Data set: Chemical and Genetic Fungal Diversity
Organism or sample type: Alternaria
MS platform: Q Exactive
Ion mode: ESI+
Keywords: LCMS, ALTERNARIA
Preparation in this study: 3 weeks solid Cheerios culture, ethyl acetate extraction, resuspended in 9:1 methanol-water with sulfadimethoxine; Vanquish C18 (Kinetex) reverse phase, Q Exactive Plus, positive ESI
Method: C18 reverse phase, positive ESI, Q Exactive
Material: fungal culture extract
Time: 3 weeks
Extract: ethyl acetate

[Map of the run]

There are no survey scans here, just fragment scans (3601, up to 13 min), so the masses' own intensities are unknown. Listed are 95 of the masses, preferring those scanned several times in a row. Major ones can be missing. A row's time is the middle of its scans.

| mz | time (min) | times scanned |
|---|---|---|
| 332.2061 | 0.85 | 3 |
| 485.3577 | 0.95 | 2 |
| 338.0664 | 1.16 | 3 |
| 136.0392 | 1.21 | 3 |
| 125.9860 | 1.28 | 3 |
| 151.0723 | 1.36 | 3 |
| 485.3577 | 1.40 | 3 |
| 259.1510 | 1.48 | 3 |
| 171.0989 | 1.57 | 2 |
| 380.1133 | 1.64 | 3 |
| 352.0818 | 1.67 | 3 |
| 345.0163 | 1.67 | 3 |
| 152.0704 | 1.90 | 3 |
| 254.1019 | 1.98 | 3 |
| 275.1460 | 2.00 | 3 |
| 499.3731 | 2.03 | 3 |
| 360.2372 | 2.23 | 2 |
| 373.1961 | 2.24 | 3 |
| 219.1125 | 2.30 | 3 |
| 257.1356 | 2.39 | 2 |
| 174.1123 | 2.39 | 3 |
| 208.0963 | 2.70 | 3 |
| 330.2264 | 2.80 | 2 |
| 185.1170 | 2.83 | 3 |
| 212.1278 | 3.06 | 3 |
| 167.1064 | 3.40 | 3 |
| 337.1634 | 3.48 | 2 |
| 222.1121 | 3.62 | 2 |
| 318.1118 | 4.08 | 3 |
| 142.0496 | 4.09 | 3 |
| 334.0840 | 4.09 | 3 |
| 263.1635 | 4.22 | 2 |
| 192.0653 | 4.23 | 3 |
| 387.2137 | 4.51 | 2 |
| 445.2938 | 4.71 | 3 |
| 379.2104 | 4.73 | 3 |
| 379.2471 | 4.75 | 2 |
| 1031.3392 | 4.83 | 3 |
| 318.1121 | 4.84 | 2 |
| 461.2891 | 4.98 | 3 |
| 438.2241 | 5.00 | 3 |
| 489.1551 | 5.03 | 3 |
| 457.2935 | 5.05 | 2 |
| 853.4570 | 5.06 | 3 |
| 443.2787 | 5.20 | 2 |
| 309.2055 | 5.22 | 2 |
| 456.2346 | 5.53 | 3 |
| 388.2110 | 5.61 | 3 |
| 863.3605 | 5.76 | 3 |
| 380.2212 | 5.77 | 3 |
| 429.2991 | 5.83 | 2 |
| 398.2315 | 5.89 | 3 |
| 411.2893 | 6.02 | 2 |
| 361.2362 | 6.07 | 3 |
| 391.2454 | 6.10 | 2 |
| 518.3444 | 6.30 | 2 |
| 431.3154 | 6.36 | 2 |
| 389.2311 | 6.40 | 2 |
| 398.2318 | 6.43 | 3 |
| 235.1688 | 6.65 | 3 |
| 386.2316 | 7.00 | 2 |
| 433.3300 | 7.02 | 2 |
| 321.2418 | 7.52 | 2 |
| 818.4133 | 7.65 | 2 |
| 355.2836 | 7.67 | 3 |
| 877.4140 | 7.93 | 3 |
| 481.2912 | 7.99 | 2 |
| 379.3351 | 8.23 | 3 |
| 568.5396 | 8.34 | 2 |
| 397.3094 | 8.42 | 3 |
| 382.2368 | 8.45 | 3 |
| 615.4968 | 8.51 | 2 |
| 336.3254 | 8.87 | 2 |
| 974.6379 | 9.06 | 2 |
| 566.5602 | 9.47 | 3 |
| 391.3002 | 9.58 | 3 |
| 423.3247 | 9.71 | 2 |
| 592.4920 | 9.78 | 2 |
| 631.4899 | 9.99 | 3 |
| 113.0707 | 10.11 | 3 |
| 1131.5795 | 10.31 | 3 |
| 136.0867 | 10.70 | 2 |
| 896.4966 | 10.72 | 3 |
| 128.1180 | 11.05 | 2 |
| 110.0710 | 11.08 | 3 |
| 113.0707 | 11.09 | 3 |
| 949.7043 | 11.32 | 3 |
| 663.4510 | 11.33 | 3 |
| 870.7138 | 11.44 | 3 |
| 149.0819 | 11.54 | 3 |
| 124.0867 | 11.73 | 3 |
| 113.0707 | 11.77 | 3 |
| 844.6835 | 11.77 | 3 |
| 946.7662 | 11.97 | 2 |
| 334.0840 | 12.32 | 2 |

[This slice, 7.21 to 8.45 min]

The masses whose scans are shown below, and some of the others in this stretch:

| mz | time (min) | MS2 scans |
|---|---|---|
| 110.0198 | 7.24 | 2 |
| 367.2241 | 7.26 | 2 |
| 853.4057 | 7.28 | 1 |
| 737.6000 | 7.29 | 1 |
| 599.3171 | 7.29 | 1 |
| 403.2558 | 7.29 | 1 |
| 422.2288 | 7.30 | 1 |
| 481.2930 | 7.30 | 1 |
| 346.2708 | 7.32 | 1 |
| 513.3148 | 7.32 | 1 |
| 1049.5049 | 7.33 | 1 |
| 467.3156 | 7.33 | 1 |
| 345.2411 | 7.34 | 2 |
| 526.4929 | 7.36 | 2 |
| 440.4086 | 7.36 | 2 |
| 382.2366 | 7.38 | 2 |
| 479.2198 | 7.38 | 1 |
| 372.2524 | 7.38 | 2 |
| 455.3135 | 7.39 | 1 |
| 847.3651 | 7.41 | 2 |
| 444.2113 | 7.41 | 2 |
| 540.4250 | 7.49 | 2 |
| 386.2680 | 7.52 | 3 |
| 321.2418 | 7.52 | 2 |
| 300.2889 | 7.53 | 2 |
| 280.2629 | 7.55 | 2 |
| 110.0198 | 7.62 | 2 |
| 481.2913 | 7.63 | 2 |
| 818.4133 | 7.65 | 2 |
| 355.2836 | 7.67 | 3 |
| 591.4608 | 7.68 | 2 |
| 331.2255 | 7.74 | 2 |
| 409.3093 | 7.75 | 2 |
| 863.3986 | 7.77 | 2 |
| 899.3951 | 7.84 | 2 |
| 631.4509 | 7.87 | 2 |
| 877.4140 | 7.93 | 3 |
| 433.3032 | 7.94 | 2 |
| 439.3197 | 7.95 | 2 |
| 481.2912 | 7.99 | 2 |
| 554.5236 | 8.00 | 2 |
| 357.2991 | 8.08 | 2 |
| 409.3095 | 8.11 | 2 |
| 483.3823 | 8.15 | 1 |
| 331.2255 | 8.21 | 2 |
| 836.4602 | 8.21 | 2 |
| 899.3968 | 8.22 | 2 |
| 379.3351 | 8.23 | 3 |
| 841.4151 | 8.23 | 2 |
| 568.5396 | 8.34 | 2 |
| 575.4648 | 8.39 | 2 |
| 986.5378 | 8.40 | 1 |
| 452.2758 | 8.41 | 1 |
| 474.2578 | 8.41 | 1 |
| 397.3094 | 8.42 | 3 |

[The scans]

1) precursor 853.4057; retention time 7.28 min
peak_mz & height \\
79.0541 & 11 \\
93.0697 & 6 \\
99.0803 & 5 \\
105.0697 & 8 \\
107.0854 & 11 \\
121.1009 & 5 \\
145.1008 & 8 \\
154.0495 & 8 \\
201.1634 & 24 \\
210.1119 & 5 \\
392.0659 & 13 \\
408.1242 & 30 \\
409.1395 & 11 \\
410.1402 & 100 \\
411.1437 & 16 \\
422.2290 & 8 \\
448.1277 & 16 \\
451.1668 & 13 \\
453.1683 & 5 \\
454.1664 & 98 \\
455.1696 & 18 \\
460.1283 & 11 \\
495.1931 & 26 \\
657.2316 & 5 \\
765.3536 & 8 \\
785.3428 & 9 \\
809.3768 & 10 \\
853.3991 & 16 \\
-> Small ions: 154.0495 C7H8NO3+, 145.1008 C11H13+, 107.0854 C8H11+, 105.0697 C8H9+, 93.0697 C7H9+, 79.0541 C6H7+. No confident formula. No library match.

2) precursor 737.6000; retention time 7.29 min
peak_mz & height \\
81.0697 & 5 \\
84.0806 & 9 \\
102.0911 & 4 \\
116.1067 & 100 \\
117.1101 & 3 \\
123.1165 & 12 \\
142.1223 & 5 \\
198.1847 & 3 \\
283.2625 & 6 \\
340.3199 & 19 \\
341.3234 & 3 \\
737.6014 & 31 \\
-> Small ions: 142.1223 C8H16NO+, 123.1165 C9H15+, 116.1067 C6H14NO+, 84.0806 C5H10N+, 81.0697 C6H9+. Tentative formulas, best first: C43H81N2O7+ 0.22. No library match.

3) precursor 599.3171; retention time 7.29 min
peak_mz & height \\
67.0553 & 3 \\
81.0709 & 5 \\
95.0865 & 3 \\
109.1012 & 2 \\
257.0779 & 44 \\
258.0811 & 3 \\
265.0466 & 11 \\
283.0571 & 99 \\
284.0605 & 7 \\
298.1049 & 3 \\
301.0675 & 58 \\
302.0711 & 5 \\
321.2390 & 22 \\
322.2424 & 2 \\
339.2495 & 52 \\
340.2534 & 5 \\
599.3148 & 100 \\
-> Best ion formula, uncertain: C27H52O12P+. This spectrum alone may not be enough to confirm it.
Annotated peaks:
- 257.0779 C8H18O7P+
- 265.0466 C9H14O7P+
- 283.0571 C9H16O8P+
- 301.0675 C9H18O9P+
- 599.3148 C27H52O12P+ precursor

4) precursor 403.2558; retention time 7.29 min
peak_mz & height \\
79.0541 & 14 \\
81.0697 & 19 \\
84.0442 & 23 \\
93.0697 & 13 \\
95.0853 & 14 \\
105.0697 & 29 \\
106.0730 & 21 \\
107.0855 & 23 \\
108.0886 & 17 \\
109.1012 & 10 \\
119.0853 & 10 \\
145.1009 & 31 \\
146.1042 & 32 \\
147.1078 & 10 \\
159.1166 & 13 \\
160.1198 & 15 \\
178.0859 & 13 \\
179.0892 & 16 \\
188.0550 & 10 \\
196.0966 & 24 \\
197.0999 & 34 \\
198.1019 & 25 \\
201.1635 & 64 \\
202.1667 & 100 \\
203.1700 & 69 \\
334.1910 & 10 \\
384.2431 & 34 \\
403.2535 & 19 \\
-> Small ions: 159.1166 C12H15+, 145.1009 C11H13+, 119.0853 C9H11+, 109.1012 C8H13+, 107.0855 C8H11+, 105.0697 C8H9+, 95.0853 C7H11+, 93.0697 C7H9+, 84.0442 C4H6NO+, 81.0697 C6H9+, 79.0541 C6H7+. Commonly read as 84.0442 (glutamate or glutamine fragment), though other structures fit. No confident formula. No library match.

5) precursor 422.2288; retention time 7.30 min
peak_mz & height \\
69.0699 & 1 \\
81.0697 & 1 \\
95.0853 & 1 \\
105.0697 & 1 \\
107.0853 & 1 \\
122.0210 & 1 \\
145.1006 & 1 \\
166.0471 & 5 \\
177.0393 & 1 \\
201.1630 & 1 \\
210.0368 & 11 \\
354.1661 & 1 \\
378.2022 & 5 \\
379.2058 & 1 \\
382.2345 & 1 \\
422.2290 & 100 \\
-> Best ion formula, uncertain: C24H33NNaO4+.

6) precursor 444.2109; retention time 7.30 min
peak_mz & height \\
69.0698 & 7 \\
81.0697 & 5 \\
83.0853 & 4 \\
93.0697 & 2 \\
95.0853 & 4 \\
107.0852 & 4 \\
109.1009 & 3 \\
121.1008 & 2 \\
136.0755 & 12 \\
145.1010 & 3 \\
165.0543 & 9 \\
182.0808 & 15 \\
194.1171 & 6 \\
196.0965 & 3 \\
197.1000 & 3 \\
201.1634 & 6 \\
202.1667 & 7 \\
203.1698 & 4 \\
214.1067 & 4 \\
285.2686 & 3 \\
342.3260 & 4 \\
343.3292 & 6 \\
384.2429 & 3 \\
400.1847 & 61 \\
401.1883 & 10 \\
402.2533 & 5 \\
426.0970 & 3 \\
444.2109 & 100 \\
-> Small ions: 136.0755 C8H10NO+, 107.0852 C8H11+, 95.0853 C7H11+, 83.0853 C6H11+, 81.0697 C6H9+, 69.0698 C5H9+. Commonly read as 136.0755 (tyrosine immonium), though other structures fit. No confident formula. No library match.

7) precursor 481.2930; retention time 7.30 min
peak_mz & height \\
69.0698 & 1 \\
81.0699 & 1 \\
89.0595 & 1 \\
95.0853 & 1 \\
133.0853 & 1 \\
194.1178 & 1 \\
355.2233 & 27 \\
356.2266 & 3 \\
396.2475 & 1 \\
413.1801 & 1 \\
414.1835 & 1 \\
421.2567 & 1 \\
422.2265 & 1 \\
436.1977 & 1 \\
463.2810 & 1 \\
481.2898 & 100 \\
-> Ion C28H42NaO5+, likely [M+Na]+ of C28H42O5; structure open. Class: Prenol lipids.
Annotated peaks:
- 355.2233 C21H32NaO3+
- 481.2898 C28H42NaO5+ precursor

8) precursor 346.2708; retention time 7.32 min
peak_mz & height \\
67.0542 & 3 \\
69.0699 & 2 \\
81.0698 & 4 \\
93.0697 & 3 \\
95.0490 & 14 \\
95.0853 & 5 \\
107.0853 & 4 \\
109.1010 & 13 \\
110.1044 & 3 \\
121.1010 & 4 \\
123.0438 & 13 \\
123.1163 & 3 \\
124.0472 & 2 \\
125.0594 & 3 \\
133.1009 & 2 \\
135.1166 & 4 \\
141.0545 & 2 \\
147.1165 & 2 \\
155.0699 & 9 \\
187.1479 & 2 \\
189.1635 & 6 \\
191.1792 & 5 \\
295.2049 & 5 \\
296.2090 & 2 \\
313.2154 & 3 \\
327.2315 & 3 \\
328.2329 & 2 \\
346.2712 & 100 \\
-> Likely the lipid NAE 18:2 (C20H37NO2, [M+Na]+). This ion alone may not settle the call.
Annotated peaks:
- 67.0542 C5H7+
- 69.0699 C5H9+
- 81.0698 C6H9+
- 93.0697 C7H9+
- 95.0490 C6H7O+
- 95.0853 C7H11+
- 107.0853 C8H11+
- 109.1010 C8H13+
- 121.1010 C9H13+
- 123.0438 C7H7O2+
- 123.1163 C9H15+
- 125.0594 C7H9O2+
- 133.1009 C10H13+
- 135.1166 C10H15+
- 147.1165 C11H15+
- 187.1479 C14H19+
- 189.1635 C14H21+
- 191.1792 C14H23+
- 346.2712 C20H37NNaO2+ precursor

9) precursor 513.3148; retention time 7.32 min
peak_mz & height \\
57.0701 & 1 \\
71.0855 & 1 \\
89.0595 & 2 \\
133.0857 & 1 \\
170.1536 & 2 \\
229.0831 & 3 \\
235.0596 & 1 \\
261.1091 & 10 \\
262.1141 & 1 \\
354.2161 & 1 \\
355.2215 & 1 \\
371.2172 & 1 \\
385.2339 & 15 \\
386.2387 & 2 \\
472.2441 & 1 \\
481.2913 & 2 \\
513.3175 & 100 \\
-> Best ion formula, uncertain: C29H46NaO6+.
Annotated peaks:
- 57.0701 C4H9+
- 229.0831 C12H14NaO3+
- 235.0596 C12H11O5+
- 261.1091 C13H18NaO4+
- 371.2172 C21H32NaO4+
- 385.2339 C22H34NaO4+
- 481.2913 C28H42NaO5+ loss of CH4O
- 513.3175 C29H46NaO6+ precursor

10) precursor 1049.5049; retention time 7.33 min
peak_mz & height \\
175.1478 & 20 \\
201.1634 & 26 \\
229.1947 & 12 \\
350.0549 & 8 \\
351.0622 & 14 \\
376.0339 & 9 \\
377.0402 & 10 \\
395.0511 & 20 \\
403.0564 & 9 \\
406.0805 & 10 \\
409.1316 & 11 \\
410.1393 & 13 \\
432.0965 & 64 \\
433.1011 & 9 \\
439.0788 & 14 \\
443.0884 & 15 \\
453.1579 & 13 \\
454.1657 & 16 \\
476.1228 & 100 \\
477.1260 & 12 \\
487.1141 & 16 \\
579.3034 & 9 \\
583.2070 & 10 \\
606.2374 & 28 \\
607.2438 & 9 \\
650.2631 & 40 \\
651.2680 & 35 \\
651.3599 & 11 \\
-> No confident formula. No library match.

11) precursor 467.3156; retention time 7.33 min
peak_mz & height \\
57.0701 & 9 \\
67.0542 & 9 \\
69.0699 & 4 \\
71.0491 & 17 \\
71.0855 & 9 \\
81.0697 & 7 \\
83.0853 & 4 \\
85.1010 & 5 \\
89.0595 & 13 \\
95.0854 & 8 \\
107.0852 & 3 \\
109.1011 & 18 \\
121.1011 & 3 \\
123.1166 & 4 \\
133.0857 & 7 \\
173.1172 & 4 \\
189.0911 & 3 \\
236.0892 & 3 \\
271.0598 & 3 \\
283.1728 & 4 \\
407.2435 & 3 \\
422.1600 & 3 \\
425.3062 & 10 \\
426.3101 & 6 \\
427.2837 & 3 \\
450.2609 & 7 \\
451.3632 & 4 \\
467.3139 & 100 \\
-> Best ion formula, uncertain: C30H43O4+. A better scan would help confirm this.
Annotated peaks:
- 57.0701 C4H9+
- 67.0542 C5H7+
- 69.0699 C5H9+
- 71.0491 C4H7O+
- 71.0855 C5H11+
- 81.0697 C6H9+
- 83.0853 C6H11+
- 85.1010 C6H13+
- 95.0854 C7H11+
- 107.0852 C8H11+
- 109.1011 C8H13+
- 121.1011 C9H13+
- 123.1166 C9H15+
- 173.1172 C9H17O3+
- 189.0911 C12H13O2+
- 427.2837 C27H39O4+ loss of C3H4
- 467.3139 C30H43O4+ precursor

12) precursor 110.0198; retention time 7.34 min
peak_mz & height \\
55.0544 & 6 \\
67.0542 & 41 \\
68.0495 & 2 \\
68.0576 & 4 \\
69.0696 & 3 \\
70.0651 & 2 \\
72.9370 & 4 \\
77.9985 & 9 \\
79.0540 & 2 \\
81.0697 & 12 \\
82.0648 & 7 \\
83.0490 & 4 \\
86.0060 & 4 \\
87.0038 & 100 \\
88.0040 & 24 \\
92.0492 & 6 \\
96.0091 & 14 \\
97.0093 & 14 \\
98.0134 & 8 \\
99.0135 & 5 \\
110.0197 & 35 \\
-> Likely inorganic or metal-containing ion. A better scan would help confirm this.

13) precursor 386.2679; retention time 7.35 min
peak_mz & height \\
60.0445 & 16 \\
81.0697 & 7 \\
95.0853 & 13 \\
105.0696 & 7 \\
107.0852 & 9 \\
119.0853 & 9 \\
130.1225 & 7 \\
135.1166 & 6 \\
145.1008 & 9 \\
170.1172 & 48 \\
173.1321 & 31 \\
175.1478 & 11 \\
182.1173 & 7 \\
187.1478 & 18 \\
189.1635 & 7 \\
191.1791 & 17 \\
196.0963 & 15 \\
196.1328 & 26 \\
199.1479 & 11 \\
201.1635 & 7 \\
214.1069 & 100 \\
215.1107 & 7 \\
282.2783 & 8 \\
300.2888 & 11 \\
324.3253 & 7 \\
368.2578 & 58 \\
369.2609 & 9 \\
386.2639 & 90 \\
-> Precursor loses H2O to 368.2578. Small ions: 173.1321 C13H17+, 170.1172 C9H16NO2+, 145.1008 C11H13+, 135.1166 C10H15+, 130.1225 C7H16NO+, 119.0853 C9H11+, 107.0852 C8H11+, 105.0696 C8H9+, 95.0853 C7H11+, 81.0697 C6H9+, 60.0445 C2H6NO+. No confident formula. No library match.

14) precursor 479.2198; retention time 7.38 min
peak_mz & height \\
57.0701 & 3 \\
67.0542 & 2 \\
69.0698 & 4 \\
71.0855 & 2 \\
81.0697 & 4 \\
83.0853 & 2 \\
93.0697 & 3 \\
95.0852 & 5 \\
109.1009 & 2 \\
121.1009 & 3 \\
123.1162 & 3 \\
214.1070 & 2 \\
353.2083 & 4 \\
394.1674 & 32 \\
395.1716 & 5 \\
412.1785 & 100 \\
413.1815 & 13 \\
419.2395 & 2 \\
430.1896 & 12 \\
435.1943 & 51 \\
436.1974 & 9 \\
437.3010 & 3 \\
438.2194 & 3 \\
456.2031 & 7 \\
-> Tentative formulas, best first: C24H35N2O6S+ 0.17; C27H32ClN4O2+ 0.16. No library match.

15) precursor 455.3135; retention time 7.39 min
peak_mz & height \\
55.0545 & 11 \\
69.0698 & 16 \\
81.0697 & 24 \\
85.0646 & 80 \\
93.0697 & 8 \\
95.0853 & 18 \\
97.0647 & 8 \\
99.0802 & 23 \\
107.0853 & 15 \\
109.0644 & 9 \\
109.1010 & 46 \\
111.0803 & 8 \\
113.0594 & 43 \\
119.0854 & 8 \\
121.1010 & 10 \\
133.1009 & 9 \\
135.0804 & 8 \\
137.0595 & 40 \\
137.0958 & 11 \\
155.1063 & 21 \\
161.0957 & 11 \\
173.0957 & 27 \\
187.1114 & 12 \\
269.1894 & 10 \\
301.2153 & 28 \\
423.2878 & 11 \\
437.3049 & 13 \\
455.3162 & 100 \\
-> Best ion formula, uncertain: C29H43O4+.
Annotated peaks:
- 55.0545 C4H7+
- 69.0698 C5H9+
- 81.0697 C6H9+
- 85.0646 C5H9O+
- 93.0697 C7H9+
- 95.0853 C7H11+
- 97.0647 C6H9O+
- 99.0802 C6H11O+
- 107.0853 C8H11+
- 109.0644 C7H9O+
- 109.1010 C8H13+
- 111.0803 C7H11O+
- 113.0594 C6H9O2+
- 119.0854 C9H11+
- 121.1010 C9H13+
- 133.1009 C10H13+
- 135.0804 C9H11O+
- 137.0595 C8H9O2+
- 137.0958 C9H13O+
- 155.1063 C9H15O2+
- 161.0957 C11H13O+
- 173.0957 C12H13O+
- 187.1114 C13H15O+
- 269.1894 C19H25O+
- 301.2153 C20H29O2+
- 423.2878 C28H39O3+ loss of CH4O
- 437.3049 C29H41O3+ loss of H2O
- 455.3162 C29H43O4+ precursor

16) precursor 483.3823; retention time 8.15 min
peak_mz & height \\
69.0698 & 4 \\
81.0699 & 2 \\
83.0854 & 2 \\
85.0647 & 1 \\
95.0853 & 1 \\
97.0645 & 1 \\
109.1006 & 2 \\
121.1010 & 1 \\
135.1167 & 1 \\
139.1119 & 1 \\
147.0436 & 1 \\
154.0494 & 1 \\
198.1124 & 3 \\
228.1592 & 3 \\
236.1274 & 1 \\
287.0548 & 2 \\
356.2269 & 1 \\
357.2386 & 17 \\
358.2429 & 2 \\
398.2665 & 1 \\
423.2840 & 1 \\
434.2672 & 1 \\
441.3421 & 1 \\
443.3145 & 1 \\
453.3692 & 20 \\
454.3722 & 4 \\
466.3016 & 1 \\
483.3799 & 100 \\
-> Small ions: 139.1119 C9H15O+, 135.1167 C10H15+, 121.1010 C9H13+, 109.1006 C8H13+, 97.0645 C6H9O+, 95.0853 C7H11+, 83.0854 C6H11+, 81.0699 C6H9+, 69.0698 C5H9+. No confident formula. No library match.

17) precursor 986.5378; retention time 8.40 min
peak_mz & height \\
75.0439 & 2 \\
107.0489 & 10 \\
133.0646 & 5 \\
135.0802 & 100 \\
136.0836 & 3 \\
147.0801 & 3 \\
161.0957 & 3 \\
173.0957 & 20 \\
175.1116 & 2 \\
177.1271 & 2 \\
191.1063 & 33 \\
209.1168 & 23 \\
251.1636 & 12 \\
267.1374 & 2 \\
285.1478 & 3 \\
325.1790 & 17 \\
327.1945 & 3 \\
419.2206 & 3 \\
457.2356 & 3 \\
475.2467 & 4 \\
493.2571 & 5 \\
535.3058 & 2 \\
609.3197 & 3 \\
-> Ion C60H76NO11+, likely [M+NH4]+ of C60H72O11; structure open.
Annotated peaks:
- 107.0489 C7H7O+
- 133.0646 C9H9O+
- 135.0802 C9H11O+
- 173.0957 C12H13O+
- 191.1063 C12H15O2+
- 209.1168 C12H17O3+
- 251.1636 C15H23O3+
- 325.1790 C21H25O3+
- 493.2571 C30H37O6+
Possible structures for C60H72O11 [M+NH4]+ (probability):
- 13% CC(C)OCC(O)COc1ccc(C(C)(C)c2ccc(OCC(O)COc3ccc(C(C)(C)c4ccc(OCC(O)COc5ccc(C(C)(C)c6ccc(OCC7CO7)cc6)cc5)cc4)cc3)cc2)cc1 (in silico)
- 87% other

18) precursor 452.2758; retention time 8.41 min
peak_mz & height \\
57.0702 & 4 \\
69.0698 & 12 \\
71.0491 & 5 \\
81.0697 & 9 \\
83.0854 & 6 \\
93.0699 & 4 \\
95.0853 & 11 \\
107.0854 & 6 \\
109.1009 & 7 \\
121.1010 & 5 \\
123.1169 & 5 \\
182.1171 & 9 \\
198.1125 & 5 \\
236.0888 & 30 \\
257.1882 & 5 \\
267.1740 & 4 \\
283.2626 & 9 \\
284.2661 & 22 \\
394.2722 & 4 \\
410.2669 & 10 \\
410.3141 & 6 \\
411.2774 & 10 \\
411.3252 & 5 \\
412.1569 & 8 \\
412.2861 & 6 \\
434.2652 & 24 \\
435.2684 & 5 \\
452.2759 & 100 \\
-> Tentatively Antibiotic PF 1052, CCC(C)C1C(=O)C(=C(O)C2C3C(C)CC(C)CC3C=CC2C2(C)OC2C)C(=O)N1C or a related isomer (C26H39NO4, [M+Na]+). A better scan would help confirm this.
Annotated peaks:
- 57.0702 C4H9+
- 69.0698 C5H9+
- 71.0491 C4H7O+
- 81.0697 C6H9+
- 83.0854 C6H11+
- 93.0699 C7H9+
- 95.0853 C7H11+
- 107.0854 C8H11+
- 109.1009 C8H13+
- 121.1010 C9H13+
- 123.1169 C9H15+
- 182.1171 C10H16NO2+
- 198.1125 C10H16NO3+
- 236.0888 C10H15NNaO4+
- 267.1740 C19H23O+
- 283.2626 C18H35O2+
- 410.2669 C24H37NNaO3+ loss of C2H2O
- 411.2774 C26H37NO3+•
- 434.2652 C26H37NNaO3+ loss of H2O
- 452.2759 C26H39NNaO4+ precursor

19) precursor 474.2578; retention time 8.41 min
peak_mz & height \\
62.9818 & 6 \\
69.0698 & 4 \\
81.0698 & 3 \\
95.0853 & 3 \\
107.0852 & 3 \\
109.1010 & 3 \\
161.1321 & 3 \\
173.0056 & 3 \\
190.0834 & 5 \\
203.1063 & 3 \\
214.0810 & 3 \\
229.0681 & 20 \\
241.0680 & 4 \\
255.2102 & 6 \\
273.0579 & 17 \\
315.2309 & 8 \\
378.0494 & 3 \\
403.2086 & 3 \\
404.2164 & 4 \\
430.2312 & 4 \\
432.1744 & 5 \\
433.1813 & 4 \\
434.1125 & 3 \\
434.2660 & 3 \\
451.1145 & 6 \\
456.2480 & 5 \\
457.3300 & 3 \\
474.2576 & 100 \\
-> Appears at about the same time as scan 18, and together they fit one molecule, C26H39NO4, as [M+Na]+ there and [M+2Na-H]+ here. Without that clue: Precursor loses H2O to 456.2480. Small ions: 161.1321 C12H17+, 109.1010 C8H13+, 107.0852 C8H11+, 95.0853 C7H11+, 81.0698 C6H9+, 69.0698 C5H9+. No confident formula. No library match.

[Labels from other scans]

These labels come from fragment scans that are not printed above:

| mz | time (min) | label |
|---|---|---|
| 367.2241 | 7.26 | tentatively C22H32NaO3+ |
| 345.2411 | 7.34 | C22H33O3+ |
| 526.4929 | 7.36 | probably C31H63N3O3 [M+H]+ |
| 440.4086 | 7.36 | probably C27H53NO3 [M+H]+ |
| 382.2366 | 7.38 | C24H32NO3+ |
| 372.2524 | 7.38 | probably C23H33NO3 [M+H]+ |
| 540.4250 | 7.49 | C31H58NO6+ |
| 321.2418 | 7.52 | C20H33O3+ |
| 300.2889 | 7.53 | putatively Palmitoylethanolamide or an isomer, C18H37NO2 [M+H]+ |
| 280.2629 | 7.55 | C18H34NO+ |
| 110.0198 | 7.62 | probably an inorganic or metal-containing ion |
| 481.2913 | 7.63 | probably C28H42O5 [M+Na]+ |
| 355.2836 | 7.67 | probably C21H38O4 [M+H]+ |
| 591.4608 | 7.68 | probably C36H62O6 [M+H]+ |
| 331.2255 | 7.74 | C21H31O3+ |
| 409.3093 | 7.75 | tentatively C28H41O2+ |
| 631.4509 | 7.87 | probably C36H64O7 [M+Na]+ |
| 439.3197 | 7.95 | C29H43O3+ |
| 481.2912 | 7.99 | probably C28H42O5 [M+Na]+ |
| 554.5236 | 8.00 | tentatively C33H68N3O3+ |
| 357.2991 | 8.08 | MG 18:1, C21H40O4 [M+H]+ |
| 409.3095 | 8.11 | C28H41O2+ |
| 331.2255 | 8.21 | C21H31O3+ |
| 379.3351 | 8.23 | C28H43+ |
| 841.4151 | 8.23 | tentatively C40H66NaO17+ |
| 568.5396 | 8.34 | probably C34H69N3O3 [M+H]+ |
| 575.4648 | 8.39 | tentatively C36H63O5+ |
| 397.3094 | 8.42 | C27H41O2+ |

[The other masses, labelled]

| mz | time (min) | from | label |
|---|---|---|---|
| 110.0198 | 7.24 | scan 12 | probably an inorganic or metal-containing ion |
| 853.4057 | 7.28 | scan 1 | not assigned |
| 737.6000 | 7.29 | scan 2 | not assigned |
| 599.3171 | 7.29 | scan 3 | tentatively C27H52O12P+ |
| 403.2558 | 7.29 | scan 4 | not assigned |
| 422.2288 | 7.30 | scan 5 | tentatively C24H33NNaO4+ |
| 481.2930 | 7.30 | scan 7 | probably C28H42O5 [M+Na]+ |
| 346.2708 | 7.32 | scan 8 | likely NAE 18:2, C20H37NO2 [M+Na]+ |
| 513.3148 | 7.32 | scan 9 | tentatively C29H46NaO6+ |
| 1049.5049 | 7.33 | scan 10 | not assigned |
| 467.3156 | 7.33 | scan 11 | tentatively C30H43O4+ |
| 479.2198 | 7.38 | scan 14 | not assigned |
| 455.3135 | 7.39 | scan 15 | tentatively C29H43O4+ |
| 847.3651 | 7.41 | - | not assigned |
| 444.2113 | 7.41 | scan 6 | not assigned |
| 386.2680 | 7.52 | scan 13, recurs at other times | not assigned (perhaps background, or a peak's tail) |
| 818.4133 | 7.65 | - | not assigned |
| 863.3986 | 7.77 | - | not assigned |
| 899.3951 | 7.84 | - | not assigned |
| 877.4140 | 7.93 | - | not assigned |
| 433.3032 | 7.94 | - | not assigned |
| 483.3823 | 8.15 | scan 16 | not assigned |
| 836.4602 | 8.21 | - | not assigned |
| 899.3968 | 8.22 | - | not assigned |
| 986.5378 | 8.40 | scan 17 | probably C60H72O11 [M+NH4]+ |
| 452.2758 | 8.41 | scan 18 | tentatively Antibiotic PF 1052 or an isomer, C26H39NO4 [M+Na]+ |
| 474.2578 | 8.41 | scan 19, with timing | probably [M+2Na-H]+ of the molecule that gives 452.2758 (tentatively Antibiotic PF 1052 or an isomer) |

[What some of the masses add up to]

- At 8.41 min, 2 masses probably come from one molecule, tentatively Antibiotic PF 1052 or an isomer (C26H39NO4): 452.2758 [M+Na]+ and 474.2578 [M+2Na-H]+.